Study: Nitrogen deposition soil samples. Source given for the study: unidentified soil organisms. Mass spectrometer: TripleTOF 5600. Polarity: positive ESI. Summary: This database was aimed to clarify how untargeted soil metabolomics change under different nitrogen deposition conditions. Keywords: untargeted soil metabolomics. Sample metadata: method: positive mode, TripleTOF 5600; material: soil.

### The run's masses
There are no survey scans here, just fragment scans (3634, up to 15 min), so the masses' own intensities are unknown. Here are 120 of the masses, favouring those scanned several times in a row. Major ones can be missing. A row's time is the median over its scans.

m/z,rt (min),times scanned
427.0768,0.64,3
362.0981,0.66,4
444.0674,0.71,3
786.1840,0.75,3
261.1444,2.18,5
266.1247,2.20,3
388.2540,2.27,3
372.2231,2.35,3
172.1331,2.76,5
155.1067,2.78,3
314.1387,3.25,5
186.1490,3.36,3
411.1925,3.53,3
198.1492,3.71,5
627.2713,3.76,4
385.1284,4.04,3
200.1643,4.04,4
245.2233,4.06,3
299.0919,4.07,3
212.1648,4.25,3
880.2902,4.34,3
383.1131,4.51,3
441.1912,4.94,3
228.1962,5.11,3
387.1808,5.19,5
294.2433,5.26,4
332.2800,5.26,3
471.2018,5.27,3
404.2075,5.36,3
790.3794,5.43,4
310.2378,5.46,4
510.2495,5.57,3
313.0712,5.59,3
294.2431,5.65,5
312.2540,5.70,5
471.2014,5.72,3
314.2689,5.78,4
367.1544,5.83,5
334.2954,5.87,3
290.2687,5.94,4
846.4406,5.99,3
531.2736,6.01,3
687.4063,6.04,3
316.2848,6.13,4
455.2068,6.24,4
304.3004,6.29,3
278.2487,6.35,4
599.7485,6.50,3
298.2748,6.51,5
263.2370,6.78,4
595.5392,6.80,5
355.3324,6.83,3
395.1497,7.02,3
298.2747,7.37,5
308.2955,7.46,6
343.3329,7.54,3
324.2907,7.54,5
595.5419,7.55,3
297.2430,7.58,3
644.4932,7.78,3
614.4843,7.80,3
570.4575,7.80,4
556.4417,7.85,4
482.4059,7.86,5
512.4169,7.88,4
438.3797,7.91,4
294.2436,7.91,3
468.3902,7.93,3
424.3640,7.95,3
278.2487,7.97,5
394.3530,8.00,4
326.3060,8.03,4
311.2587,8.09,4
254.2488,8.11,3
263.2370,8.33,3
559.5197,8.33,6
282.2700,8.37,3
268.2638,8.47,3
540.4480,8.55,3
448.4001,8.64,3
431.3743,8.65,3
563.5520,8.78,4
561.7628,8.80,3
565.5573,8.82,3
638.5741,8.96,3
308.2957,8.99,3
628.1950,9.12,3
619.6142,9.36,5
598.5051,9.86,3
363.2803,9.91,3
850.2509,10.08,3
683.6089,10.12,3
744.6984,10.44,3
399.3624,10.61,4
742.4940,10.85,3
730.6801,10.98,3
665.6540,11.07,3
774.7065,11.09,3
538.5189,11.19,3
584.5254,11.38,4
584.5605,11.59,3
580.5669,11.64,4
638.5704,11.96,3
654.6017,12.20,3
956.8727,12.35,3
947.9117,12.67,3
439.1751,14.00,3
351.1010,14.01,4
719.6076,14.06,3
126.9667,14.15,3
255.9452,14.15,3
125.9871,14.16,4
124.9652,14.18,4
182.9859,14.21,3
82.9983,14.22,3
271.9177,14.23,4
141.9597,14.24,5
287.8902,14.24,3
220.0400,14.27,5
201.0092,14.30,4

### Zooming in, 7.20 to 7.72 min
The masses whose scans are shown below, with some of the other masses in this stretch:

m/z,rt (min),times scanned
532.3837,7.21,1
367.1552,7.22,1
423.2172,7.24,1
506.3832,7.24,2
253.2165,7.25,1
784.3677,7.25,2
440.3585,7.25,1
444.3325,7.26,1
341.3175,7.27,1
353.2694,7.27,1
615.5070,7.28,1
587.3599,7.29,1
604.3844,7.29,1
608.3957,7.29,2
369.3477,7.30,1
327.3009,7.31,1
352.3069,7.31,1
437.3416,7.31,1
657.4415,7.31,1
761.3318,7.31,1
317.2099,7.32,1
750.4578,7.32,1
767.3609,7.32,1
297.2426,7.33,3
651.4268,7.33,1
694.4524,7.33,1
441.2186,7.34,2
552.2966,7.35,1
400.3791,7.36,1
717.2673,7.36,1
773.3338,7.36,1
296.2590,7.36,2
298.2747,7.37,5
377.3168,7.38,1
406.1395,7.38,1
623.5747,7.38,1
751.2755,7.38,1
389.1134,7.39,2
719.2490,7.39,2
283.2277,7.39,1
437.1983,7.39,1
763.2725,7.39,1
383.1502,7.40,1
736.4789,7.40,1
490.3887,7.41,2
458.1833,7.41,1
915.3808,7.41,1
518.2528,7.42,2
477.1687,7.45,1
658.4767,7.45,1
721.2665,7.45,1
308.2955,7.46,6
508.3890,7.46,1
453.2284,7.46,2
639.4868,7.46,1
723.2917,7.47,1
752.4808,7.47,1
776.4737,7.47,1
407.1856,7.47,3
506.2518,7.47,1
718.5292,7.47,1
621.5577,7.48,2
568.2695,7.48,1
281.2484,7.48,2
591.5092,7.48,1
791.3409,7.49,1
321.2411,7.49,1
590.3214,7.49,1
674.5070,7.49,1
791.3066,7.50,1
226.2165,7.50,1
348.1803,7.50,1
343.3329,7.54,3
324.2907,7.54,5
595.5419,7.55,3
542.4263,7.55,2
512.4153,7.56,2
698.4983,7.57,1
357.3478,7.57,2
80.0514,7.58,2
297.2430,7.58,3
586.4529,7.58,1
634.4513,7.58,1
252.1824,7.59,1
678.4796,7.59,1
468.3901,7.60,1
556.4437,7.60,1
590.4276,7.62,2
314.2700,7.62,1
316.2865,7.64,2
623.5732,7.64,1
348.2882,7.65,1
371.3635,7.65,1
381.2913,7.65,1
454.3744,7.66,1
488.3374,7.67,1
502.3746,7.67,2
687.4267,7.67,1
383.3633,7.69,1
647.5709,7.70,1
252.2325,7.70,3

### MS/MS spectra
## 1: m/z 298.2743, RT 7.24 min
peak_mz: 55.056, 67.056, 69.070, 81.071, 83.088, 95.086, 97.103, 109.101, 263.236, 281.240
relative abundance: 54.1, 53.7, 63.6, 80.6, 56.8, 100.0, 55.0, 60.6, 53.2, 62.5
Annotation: Ion C18H36NO2+, likely [M+H]+ of C18H35NO2; structure open.
Possible structures for C18H35NO2 [M+H]+ (probability): 0.44 12-oxooctadecanamide, CCCCCCC(=O)CCCCCCCCCCC(N)=O; 0.56 none of these
Fragment ions: 263.236: C18H31O+ (loss of H2O + NH3); 109.101: C8H13+ (loss of C10H23NO2); 95.086: C7H11+; 81.071: C6H9+; 69.070: C5H9+; 67.056: C5H7+

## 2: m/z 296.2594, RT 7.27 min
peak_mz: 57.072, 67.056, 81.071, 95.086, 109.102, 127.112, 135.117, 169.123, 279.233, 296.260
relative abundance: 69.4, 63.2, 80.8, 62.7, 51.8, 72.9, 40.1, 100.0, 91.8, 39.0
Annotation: The ion is C18H34NO2+.
Fragment ions: 296.260: C18H34NO2+ (precursor); 279.233: C18H31O2+ (loss of NH3); 169.123: C10H17O2+ (loss of C8H17N); 135.117: C10H15+ (loss of C8H19NO2); 127.112: C8H15O+ (loss of C10H19NO); 109.102: C8H13+ (loss of C10H21NO2); 95.086: C7H11+; 81.071: C6H9+

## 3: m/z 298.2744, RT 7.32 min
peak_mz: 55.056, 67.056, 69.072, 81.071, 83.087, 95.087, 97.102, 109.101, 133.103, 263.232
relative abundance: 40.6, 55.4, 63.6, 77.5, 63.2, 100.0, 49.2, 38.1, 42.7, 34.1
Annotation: The ion is C18H36NO2+.
Fragment ions: 133.103: C10H13+; 109.101: C8H13+ (loss of C10H23NO2); 97.102: C7H13+; 95.087: C7H11+; 83.087: C6H11+; 81.071: C6H9+; 67.056: C5H7+

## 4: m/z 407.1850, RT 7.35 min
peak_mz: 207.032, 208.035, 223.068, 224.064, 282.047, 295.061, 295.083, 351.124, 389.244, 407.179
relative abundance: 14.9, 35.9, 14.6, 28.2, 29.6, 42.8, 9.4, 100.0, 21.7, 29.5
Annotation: Ion C25H27O5+, likely [M+H]+ of C25H26O5; structure open.
Fragment ions: 351.124: C21H19O5+ (loss of C4H8); 295.061: C17H11O5+ (loss of C8H16)

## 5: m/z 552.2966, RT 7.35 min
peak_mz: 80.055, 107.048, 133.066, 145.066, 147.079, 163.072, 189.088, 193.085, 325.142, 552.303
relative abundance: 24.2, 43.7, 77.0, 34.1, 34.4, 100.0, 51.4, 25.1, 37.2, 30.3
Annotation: Ion formula probably C32H42NO7+.
Fragment ions: 552.303: C32H42NO7+ (precursor); 325.142: C20H21O4+; 193.085: C11H13O3+; 147.079: C10H11O+; 145.066: C10H9O+; 133.066: C9H9O+; 107.048: C7H7O+

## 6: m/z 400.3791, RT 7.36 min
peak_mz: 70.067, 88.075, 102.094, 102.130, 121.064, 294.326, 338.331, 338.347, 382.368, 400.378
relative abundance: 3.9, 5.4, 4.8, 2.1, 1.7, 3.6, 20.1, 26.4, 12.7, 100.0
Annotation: Ion C24H50NO3+, likely [M+H]+ of C24H49NO3; structure open.

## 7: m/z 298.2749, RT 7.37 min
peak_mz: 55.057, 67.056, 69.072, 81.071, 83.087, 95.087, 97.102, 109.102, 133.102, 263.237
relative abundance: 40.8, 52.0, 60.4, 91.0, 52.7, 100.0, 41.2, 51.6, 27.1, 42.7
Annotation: The ion is C18H36NO2+.
Fragment ions: 263.237: C18H31O+ (loss of H2O + NH3); 133.102: C10H13+; 109.102: C8H13+ (loss of C10H23NO2); 97.102: C7H13+; 95.087: C7H11+; 83.087: C6H11+; 81.071: C6H9+

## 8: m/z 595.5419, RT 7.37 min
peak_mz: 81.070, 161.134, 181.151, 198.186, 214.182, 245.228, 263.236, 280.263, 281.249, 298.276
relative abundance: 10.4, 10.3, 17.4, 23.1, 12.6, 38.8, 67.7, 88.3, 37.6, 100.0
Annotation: The ion is C36H71N2O4+.
Fragment ions: 298.276: C18H36NO2+; 281.249: C18H33O2+; 280.263: C18H34NO+; 245.228: C18H29+; 214.182: C12H24NO2+; 198.186: C12H24NO+; 161.134: C12H17+; 81.070: C6H9+

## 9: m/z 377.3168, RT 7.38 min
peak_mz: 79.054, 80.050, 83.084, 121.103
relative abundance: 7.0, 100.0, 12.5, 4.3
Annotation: Ion formula probably C23H41N2O2+.
Possible structures for C23H41N2O2 [M]+ (probability): 0.14 1-hexadecyl-N-(hydroxymethyl)pyridin-1-ium-3-carboxamide, CCCCCCCCCCCCCCCC[n+]1cccc(C(=O)NCO)c1; 0.86 none of these
Fragment ions: 121.103: C9H13+; 80.050: C5H6N+; 79.054: C6H7+

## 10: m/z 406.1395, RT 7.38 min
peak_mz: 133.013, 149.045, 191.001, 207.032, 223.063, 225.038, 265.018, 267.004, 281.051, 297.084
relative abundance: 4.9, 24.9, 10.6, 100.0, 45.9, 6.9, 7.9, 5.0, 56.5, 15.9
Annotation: Likely siloxane background ion.

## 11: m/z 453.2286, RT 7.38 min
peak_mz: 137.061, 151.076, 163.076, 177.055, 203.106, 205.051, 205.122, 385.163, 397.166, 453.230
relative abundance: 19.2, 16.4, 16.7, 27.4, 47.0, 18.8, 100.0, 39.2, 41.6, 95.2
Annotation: Ion C27H33O6+, likely [M+H]+ of C27H32O6; structure open. Class: Isoflavonoids.
Fragment ions: 453.230: C27H33O6+ (precursor); 397.166: C23H25O6+ (loss of C4H8); 385.163: C22H25O6+ (loss of C5H8); 205.122: C13H17O2+; 205.051: C11H9O4+; 203.106: C13H15O2+; 177.055: C10H9O3+; 163.076: C10H11O2+; 151.076: C9H11O2+; 137.061: C8H9O2+

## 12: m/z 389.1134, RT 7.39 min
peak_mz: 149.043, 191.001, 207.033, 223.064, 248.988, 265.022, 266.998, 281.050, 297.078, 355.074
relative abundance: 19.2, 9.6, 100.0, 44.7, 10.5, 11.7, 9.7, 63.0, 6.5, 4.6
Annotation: Likely siloxane background ion.

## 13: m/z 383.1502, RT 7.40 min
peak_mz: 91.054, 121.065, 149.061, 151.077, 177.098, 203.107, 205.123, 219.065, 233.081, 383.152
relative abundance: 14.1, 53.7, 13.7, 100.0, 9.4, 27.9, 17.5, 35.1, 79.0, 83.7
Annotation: Ion C22H23O6+, likely [M+H]+ of C22H22O6; structure open.
Fragment ions: 383.152: C22H23O6+ (precursor); 233.081: C13H13O4+ (loss of C9H10O2); 219.065: C12H11O4+ (loss of C10H12O2); 205.123: C13H17O2+ (loss of C9H6O4); 203.107: C13H15O2+ (loss of C9H8O4); 151.077: C9H11O2+; 149.061: C9H9O2+; 121.065: C8H9O+; 91.054: C7H7+

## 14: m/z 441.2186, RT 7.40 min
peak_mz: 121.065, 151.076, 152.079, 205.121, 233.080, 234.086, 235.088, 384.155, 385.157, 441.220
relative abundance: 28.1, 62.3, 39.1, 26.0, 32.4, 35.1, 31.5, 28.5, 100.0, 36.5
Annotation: Ion formula probably C26H31O6+. The selected precursor is its M+2 isotope peak.

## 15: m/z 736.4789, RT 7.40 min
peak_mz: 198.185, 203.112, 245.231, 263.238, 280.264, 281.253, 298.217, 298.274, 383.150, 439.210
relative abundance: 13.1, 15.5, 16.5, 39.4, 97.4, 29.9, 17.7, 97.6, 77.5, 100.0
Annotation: Not annotated.

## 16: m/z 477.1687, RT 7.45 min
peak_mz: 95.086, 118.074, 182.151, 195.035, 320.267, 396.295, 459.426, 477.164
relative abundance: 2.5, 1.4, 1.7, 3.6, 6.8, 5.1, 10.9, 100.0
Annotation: The ion is C26H30KO6+. Another ion of the same compound would help confirm this.

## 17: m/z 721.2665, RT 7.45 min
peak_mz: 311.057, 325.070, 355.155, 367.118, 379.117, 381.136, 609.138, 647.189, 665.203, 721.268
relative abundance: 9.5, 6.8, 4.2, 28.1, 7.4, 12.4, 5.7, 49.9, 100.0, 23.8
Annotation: Ion formula probably C42H41O11+.
Fragment ions: 721.268: C42H41O11+ (precursor); 665.203: C38H33O11+ (loss of C4H8); 647.189: C38H31O10+ (loss of C4H10O); 609.138: C34H25O11+ (loss of C8H16); 381.136: C22H21O6+; 379.117: C22H19O6+; 367.118: C21H19O6+; 355.155: C21H23O5+; 325.070: C18H13O6+; 311.057: C17H11O6+

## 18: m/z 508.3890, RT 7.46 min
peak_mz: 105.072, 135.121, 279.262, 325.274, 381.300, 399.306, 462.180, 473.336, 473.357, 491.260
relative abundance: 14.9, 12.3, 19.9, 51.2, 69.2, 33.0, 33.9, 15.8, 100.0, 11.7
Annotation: The ion is C26H54NO8+. This scan alone may not settle the call.

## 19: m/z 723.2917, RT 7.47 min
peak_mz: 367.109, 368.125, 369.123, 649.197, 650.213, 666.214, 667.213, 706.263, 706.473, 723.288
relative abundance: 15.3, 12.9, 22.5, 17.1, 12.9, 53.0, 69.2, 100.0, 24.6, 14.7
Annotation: Candidate ion formulas, none certain: C36H43N4O12+ 0.17. Losses from the precursor: NH3 to 706.263.

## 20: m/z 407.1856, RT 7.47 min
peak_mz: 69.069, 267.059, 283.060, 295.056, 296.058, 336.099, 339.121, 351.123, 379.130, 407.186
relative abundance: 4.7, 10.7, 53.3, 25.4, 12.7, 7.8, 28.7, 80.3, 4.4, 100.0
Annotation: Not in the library, but it fragments like Erysubin F (CC(C)=CCc1cc(-c2coc3c(CC=C(C)C)c(O)ccc3c2=O)ccc1O) offset by +15.9949 = +O. Ion C25H27O5+, neutral C25H26O5. Suggests an extra oxygen (hydroxylated or oxidized form). The scaffold is a hypothesis.
Fragment ions: 407.186: C25H27O5+ (precursor); 351.123: C21H19O5+ (loss of C4H8); 339.121: C20H19O5+ (loss of C5H8); 283.060: C16H11O5+ (loss of C9H16); 69.069: C5H9+

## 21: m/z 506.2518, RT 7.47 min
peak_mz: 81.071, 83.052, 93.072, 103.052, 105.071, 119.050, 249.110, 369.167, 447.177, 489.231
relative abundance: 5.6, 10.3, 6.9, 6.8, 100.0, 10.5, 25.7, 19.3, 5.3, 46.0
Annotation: Ion C30H36NO6+, likely [M+NH4]+ of C30H32O6; structure open.
Possible structures for C30H32O6 [M+NH4]+ (probability): 0.11 Cc1ccc(C2OCC(C3OC(c4ccc(C)cc4)OC4COC(c5ccc(C)cc5)OC43)O2)cc1; 0.89 none of these
Fragment ions: 489.231: C30H33O6+ (loss of NH3); 447.177: C27H27O6+ (loss of C3H9N); 369.167: C22H25O5+ (loss of C8H11NO); 249.110: C14H17O4+; 119.050: C8H7O+; 105.071: C8H9+; 81.071: C6H9+

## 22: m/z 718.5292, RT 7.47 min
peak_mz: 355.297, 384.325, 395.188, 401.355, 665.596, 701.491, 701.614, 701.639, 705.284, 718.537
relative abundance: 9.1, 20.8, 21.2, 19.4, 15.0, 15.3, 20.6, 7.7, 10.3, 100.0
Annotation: Not annotated.

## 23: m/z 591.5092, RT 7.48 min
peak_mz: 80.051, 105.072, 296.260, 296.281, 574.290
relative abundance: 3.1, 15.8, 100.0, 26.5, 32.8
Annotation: Ion formula probably C36H67N2O4+.
Fragment ions: 296.260: C18H34NO2+; 105.072: C8H9+

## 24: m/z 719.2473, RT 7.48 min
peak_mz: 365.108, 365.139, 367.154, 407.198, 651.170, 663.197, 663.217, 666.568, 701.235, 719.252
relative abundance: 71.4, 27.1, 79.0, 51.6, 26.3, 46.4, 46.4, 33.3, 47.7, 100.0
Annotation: Candidate ion formulas, none certain: C34H40FN2O14+ 0.53; C42H39O11+ 0.33; C37H39N2O13+ 0.10. Top candidate: [M+H]+ of C34H39FN2O14. Losses from the precursor: H2O to 701.235.

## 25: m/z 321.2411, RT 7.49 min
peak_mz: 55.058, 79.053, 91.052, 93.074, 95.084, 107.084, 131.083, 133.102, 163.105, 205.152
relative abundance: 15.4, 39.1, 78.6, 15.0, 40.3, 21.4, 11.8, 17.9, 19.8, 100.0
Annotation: Ion formula probably C20H33O3+.

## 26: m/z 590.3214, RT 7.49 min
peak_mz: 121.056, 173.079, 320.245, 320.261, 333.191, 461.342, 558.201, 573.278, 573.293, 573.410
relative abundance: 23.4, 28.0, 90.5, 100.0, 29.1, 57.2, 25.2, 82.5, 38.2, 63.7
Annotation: Candidate ion formulas, none certain: C30H50NNaO7P+ 0.15; C32H45N3NaO6+ 0.13. Losses from the precursor: NH3 to 573.293.

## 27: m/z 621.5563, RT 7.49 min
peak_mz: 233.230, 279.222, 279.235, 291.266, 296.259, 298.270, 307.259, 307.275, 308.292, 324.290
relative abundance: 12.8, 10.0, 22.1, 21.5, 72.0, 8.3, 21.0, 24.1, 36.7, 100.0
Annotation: Candidate ion formulas, none certain: C38H73N2O4+ 0.23.

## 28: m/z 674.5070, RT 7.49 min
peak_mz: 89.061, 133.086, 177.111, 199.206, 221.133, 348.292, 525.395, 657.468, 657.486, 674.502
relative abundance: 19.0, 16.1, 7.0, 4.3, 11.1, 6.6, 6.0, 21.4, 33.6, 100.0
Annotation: Ion formula probably C33H72NO12+.

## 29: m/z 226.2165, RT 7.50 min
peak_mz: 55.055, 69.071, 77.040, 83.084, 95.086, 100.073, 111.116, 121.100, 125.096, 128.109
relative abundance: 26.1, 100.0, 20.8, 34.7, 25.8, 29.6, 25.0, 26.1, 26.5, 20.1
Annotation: Ion formula probably C14H28NO+.
Fragment ions: 125.096: C8H13O+ (loss of C6H15N); 111.116: C8H15+ (loss of C6H13NO); 95.086: C7H11+ (loss of C7H17NO); 83.084: C6H11+ (loss of C8H17NO); 77.040: C6H5+; 69.071: C5H9+ (loss of C9H19NO); 55.055: C4H7+ (loss of C10H21NO)

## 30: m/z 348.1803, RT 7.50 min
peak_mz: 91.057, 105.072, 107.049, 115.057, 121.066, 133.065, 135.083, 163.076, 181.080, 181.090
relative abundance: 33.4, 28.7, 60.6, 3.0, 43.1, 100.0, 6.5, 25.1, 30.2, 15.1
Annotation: Ion C19H26NO5+, likely [M+NH4]+ of C19H22O5; structure open.
Possible structures for C19H22O5 [M+NH4]+ (probability): 0.10 OCC(O)COc1ccc(Cc2ccc(OCC3CO3)cc2)cc1; 0.90 none of these
Fragment ions: 163.076: C10H11O2+ (loss of C9H15NO3); 133.065: C9H9O+; 121.066: C8H9O+; 107.049: C7H7O+

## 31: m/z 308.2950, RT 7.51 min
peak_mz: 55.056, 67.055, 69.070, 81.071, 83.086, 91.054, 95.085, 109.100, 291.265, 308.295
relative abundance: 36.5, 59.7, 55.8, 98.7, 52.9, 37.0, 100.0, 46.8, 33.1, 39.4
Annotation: Ion C20H38NO+, likely [M+H]+ of C20H37NO; structure open.
Fragment ions: 308.295: C20H38NO+ (precursor); 109.100: C8H13+ (loss of C12H25NO); 95.085: C7H11+; 91.054: C7H7+; 83.086: C6H11+; 81.071: C6H9+; 69.070: C5H9+; 67.055: C5H7+; 55.056: C4H7+

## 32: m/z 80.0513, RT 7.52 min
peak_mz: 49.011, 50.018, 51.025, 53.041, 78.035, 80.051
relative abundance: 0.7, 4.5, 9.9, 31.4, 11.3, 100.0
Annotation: The ion is C5H6N+.

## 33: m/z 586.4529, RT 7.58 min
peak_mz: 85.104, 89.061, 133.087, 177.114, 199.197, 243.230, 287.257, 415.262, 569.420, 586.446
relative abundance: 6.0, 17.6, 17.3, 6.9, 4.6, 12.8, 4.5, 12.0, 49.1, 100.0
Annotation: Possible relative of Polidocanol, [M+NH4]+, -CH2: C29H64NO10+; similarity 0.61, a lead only. Low-mass fragments fit 89.061 C4H9O2+. Commonly read as 89.061 (polyethylene glycol unit), though other structures fit.

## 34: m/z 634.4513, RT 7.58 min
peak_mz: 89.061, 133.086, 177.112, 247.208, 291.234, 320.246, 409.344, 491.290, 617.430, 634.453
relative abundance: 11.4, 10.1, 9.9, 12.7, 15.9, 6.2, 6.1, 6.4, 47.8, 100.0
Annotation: [M+NH4]+ of C33H60O10; best candidate, uncertain: Nonoxynol-9, CCCCCCCCCc1ccc(OCCOCCOCCOCCOCCOCCOCCOCCOCCO)cc1. Class: Phenol ethers.
Possible structures for C33H60O10 [M+NH4]+ (probability): 0.54 Nonoxynol-9, CCCCCCCCCc1ccc(OCCOCCOCCOCCOCCOCCOCCOCCOCCO)cc1; 0.07 CCCCCCC(C)(C)c1ccc(OCCOCCOCCOCCOCCOCCOCCOCCOCCO)cc1; 0.06 CCC(C)CCC(CC)c1ccc(OCCOCCOCCOCCOCCOCCOCCOCCOCCO)cc1; 0.04 CCC(C)CC(C)(CC)c1ccc(OCCOCCOCCOCCOCCOCCOCCOCCOCCO)cc1; 0.29 none of these
Fragment ions: 634.453: C33H64NO10+ (precursor); 617.430: C33H61O10+ (loss of NH3); 491.290: C24H43O10+ (loss of C9H21N); 320.246: C16H34NO5+; 291.234: C19H31O2+; 247.208: C17H27O+; 177.112: C8H17O4+; 133.086: C6H13O3+; 89.061: C4H9O2+

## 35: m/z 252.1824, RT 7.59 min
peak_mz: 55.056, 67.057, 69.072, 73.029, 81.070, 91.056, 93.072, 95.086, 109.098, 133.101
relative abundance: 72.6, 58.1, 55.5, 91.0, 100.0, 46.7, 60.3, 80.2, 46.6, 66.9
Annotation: No annotation.

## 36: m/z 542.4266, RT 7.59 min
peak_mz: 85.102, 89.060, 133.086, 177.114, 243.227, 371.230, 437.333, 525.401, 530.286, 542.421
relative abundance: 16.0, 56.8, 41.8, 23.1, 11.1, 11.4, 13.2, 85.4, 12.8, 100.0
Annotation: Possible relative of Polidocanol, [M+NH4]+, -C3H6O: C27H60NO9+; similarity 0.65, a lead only. Losses from the precursor: NH3 to 525.401. Low-mass fragments fit 89.060 C4H9O2+, 85.102 C6H13+. Commonly read as 89.060 (polyethylene glycol unit), though other structures fit.

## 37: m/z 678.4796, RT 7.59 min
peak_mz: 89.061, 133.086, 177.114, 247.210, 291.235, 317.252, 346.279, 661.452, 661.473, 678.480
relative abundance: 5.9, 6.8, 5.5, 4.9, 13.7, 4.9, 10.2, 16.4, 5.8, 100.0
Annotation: Ion formula probably C35H68NO11+. Class: Phenol ethers.
Fragment ions: 678.480: C35H68NO11+ (precursor); 661.452: C35H65O11+ (loss of NH3); 291.235: C19H31O2+; 177.114: C8H17O4+; 133.086: C6H13O3+; 89.061: C4H9O2+

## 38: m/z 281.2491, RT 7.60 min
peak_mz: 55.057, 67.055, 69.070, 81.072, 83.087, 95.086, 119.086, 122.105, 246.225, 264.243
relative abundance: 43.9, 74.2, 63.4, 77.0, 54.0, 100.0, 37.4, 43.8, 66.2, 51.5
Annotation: A weak lead: FA 18:2, C18H32O2, [M+H]+.

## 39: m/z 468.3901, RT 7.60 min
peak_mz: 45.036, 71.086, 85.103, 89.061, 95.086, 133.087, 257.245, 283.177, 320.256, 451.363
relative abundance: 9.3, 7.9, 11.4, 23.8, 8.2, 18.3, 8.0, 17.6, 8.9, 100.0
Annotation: [M+NH4]+ of C24H50O7; a weak lead is Hexaethylene glycol monododecyl ether, CCCCCCCCCCCCOCCOCCOCCOCCOCCOCCO or something close to it. Class: Organooxygen compounds.
Possible structures for C24H50O7 [M+NH4]+ (probability): 0.31 Hexaethylene glycol monododecyl ether, CCCCCCCCCCCCOCCOCCOCCOCCOCCOCCO; 0.69 none of these
Fragment ions: 451.363: C24H51O7+ (loss of NH3); 283.177: C12H27O7+ (loss of C12H27N); 95.086: C7H11+; 85.103: C6H13+; 71.086: C5H11+

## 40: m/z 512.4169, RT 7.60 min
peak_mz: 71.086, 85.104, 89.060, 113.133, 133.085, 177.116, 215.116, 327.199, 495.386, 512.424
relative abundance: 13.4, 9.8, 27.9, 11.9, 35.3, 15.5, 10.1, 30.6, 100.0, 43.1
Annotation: [M+NH4]+ of C26H54O8; a weak lead is Dodecylheptaglycol, CCCCCCCCCCCCOCCOCCOCCOCCOCCOCCOCCO or something close to it. This scan alone may not settle the call.
Fragment ions: 495.386: C26H55O8+ (loss of NH3); 327.199: C14H31O8+ (loss of C12H27N); 133.085: C6H13O3+; 113.133: C8H17+; 89.060: C4H9O2+; 71.086: C5H11+

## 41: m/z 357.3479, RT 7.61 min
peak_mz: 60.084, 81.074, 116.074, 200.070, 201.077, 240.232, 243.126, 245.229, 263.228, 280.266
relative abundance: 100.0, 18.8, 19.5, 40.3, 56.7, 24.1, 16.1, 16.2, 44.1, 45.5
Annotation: Unknown.

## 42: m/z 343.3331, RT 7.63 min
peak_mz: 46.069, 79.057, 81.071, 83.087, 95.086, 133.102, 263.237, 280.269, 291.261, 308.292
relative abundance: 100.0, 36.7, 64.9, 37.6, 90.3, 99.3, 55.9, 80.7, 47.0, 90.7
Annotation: Low-mass fragments fit 133.102 C10H13+, 83.087 C6H11+, 81.071 C6H9+.

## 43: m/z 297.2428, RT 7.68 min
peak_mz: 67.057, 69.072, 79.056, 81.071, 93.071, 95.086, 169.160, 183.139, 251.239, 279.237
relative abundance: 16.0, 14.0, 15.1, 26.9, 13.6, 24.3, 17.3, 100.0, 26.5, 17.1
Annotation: The ion is C18H33O3+. This scan alone may not settle the call.
Fragment ions: 251.239: C17H31O+ (loss of CH2O2); 183.139: C11H19O2+ (loss of C7H14O); 169.160: C11H21O+ (loss of C7H12O2); 95.086: C7H11+; 93.071: C7H9+; 81.071: C6H9+; 79.056: C6H7+

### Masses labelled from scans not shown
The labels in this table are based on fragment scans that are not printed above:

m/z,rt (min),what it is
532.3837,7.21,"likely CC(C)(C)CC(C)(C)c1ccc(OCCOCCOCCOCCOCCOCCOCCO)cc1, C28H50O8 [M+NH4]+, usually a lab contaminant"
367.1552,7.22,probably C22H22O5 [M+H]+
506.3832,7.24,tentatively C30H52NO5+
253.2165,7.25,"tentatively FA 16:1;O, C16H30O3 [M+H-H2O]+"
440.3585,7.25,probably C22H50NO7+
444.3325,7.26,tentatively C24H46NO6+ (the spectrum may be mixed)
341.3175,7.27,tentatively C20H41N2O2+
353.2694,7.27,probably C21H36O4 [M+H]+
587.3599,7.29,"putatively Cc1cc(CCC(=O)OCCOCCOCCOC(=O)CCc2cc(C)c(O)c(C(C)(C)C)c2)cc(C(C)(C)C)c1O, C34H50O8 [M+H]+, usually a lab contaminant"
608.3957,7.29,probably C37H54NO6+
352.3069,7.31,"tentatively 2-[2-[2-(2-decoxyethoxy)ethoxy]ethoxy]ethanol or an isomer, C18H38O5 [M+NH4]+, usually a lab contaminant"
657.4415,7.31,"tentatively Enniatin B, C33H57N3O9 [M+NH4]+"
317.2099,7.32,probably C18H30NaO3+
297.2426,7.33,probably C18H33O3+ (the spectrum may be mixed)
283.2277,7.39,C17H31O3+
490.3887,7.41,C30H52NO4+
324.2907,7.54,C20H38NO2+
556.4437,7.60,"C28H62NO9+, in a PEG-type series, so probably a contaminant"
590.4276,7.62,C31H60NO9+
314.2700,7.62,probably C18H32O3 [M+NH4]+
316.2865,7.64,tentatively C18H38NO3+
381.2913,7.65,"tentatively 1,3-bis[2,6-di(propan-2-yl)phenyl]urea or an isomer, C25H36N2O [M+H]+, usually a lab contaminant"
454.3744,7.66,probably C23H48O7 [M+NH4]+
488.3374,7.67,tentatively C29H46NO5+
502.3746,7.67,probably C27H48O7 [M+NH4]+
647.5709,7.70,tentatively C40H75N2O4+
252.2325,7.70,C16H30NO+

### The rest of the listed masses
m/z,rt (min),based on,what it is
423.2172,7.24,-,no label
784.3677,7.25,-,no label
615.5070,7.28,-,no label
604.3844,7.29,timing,"probably [M+NH4]+ of the molecule that gives 587.3599 (C34H50O8), usually a lab contaminant"
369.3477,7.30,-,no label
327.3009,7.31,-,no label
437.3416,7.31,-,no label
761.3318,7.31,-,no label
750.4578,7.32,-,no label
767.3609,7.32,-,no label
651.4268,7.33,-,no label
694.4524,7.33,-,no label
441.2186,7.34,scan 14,perhaps an isotope peak of C26H31O6+
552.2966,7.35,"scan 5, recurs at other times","tentatively C32H42NO7+ (perhaps background, or a peak's tail)"
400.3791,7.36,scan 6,probably C24H49NO3 [M+H]+
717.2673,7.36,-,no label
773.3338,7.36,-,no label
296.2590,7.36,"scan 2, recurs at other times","C18H34NO2+ (perhaps background, or a peak's tail)"
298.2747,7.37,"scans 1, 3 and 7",probably C18H35NO2 [M+H]+
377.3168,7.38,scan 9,tentatively C23H41N2O2+
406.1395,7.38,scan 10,probably a siloxane background ion
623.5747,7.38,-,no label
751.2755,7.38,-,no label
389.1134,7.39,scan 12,probably a siloxane background ion
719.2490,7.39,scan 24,no label
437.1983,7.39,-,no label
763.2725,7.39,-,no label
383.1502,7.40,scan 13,probably C22H22O6 [M+H]+
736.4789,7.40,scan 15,no label
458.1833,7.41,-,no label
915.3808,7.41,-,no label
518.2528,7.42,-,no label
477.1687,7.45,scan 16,probably C26H30KO6+
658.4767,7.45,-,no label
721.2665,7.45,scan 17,tentatively C42H41O11+
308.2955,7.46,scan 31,probably C20H37NO [M+H]+
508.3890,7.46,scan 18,probably C26H54NO8+
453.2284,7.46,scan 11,probably C27H32O6 [M+H]+
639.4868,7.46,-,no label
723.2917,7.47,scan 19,no label
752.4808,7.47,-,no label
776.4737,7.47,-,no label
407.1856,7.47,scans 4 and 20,probably C25H26O5 [M+H]+
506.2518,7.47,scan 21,probably C30H32O6 [M+NH4]+
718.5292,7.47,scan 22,no label
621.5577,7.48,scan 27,no label
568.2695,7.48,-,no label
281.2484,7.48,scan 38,"tentatively FA 18:2, C18H32O2 [M+H]+"
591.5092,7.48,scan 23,tentatively C36H67N2O4+
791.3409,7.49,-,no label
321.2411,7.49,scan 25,tentatively C20H33O3+
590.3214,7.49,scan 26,no label
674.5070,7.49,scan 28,tentatively C33H72NO12+
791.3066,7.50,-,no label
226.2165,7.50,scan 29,tentatively C14H28NO+
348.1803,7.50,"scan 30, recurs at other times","probably C19H22O5 [M+NH4]+ (perhaps background, or a peak's tail)"
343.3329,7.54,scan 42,no label
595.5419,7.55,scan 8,C36H71N2O4+
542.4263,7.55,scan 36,no label
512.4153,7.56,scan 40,"tentatively Dodecylheptaglycol or an isomer, C26H54O8 [M+NH4]+, usually a lab contaminant"
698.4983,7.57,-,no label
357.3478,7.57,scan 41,no label
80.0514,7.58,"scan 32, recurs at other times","probably C5H6N+ (perhaps background, or a peak's tail)"
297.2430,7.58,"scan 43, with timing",probably [M+H]+ of the molecule that gives 314.2700 (C18H32O3)
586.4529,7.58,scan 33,no label
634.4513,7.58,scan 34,"tentatively Nonoxynol-9, C33H60O10 [M+NH4]+, usually a lab contaminant"
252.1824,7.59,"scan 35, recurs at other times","no label (perhaps background, or a peak's tail)"
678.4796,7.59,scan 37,tentatively C35H68NO11+
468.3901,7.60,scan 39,"tentatively Hexaethylene glycol monododecyl ether or an isomer, C24H50O7 [M+NH4]+, usually a lab contaminant"
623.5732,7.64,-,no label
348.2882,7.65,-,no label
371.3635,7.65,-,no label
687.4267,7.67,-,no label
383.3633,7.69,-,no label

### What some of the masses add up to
- At 7.29 min, 2 masses probably come from one molecule, putatively Cc1cc(CCC(=O)OCCOCCOCCOC(=O)CCc2cc(C)c(O)c(C(C)(C)C)c2)cc(C(C)(C)C)c1O (C34H50O8), usually a lab contaminant: 587.3599 [M+H]+ and 604.3844 [M+NH4]+.
- At 7.62 min, 2 masses probably come from one molecule, C18H32O3: 314.2700 [M+NH4]+ and 297.2430 [M+H]+.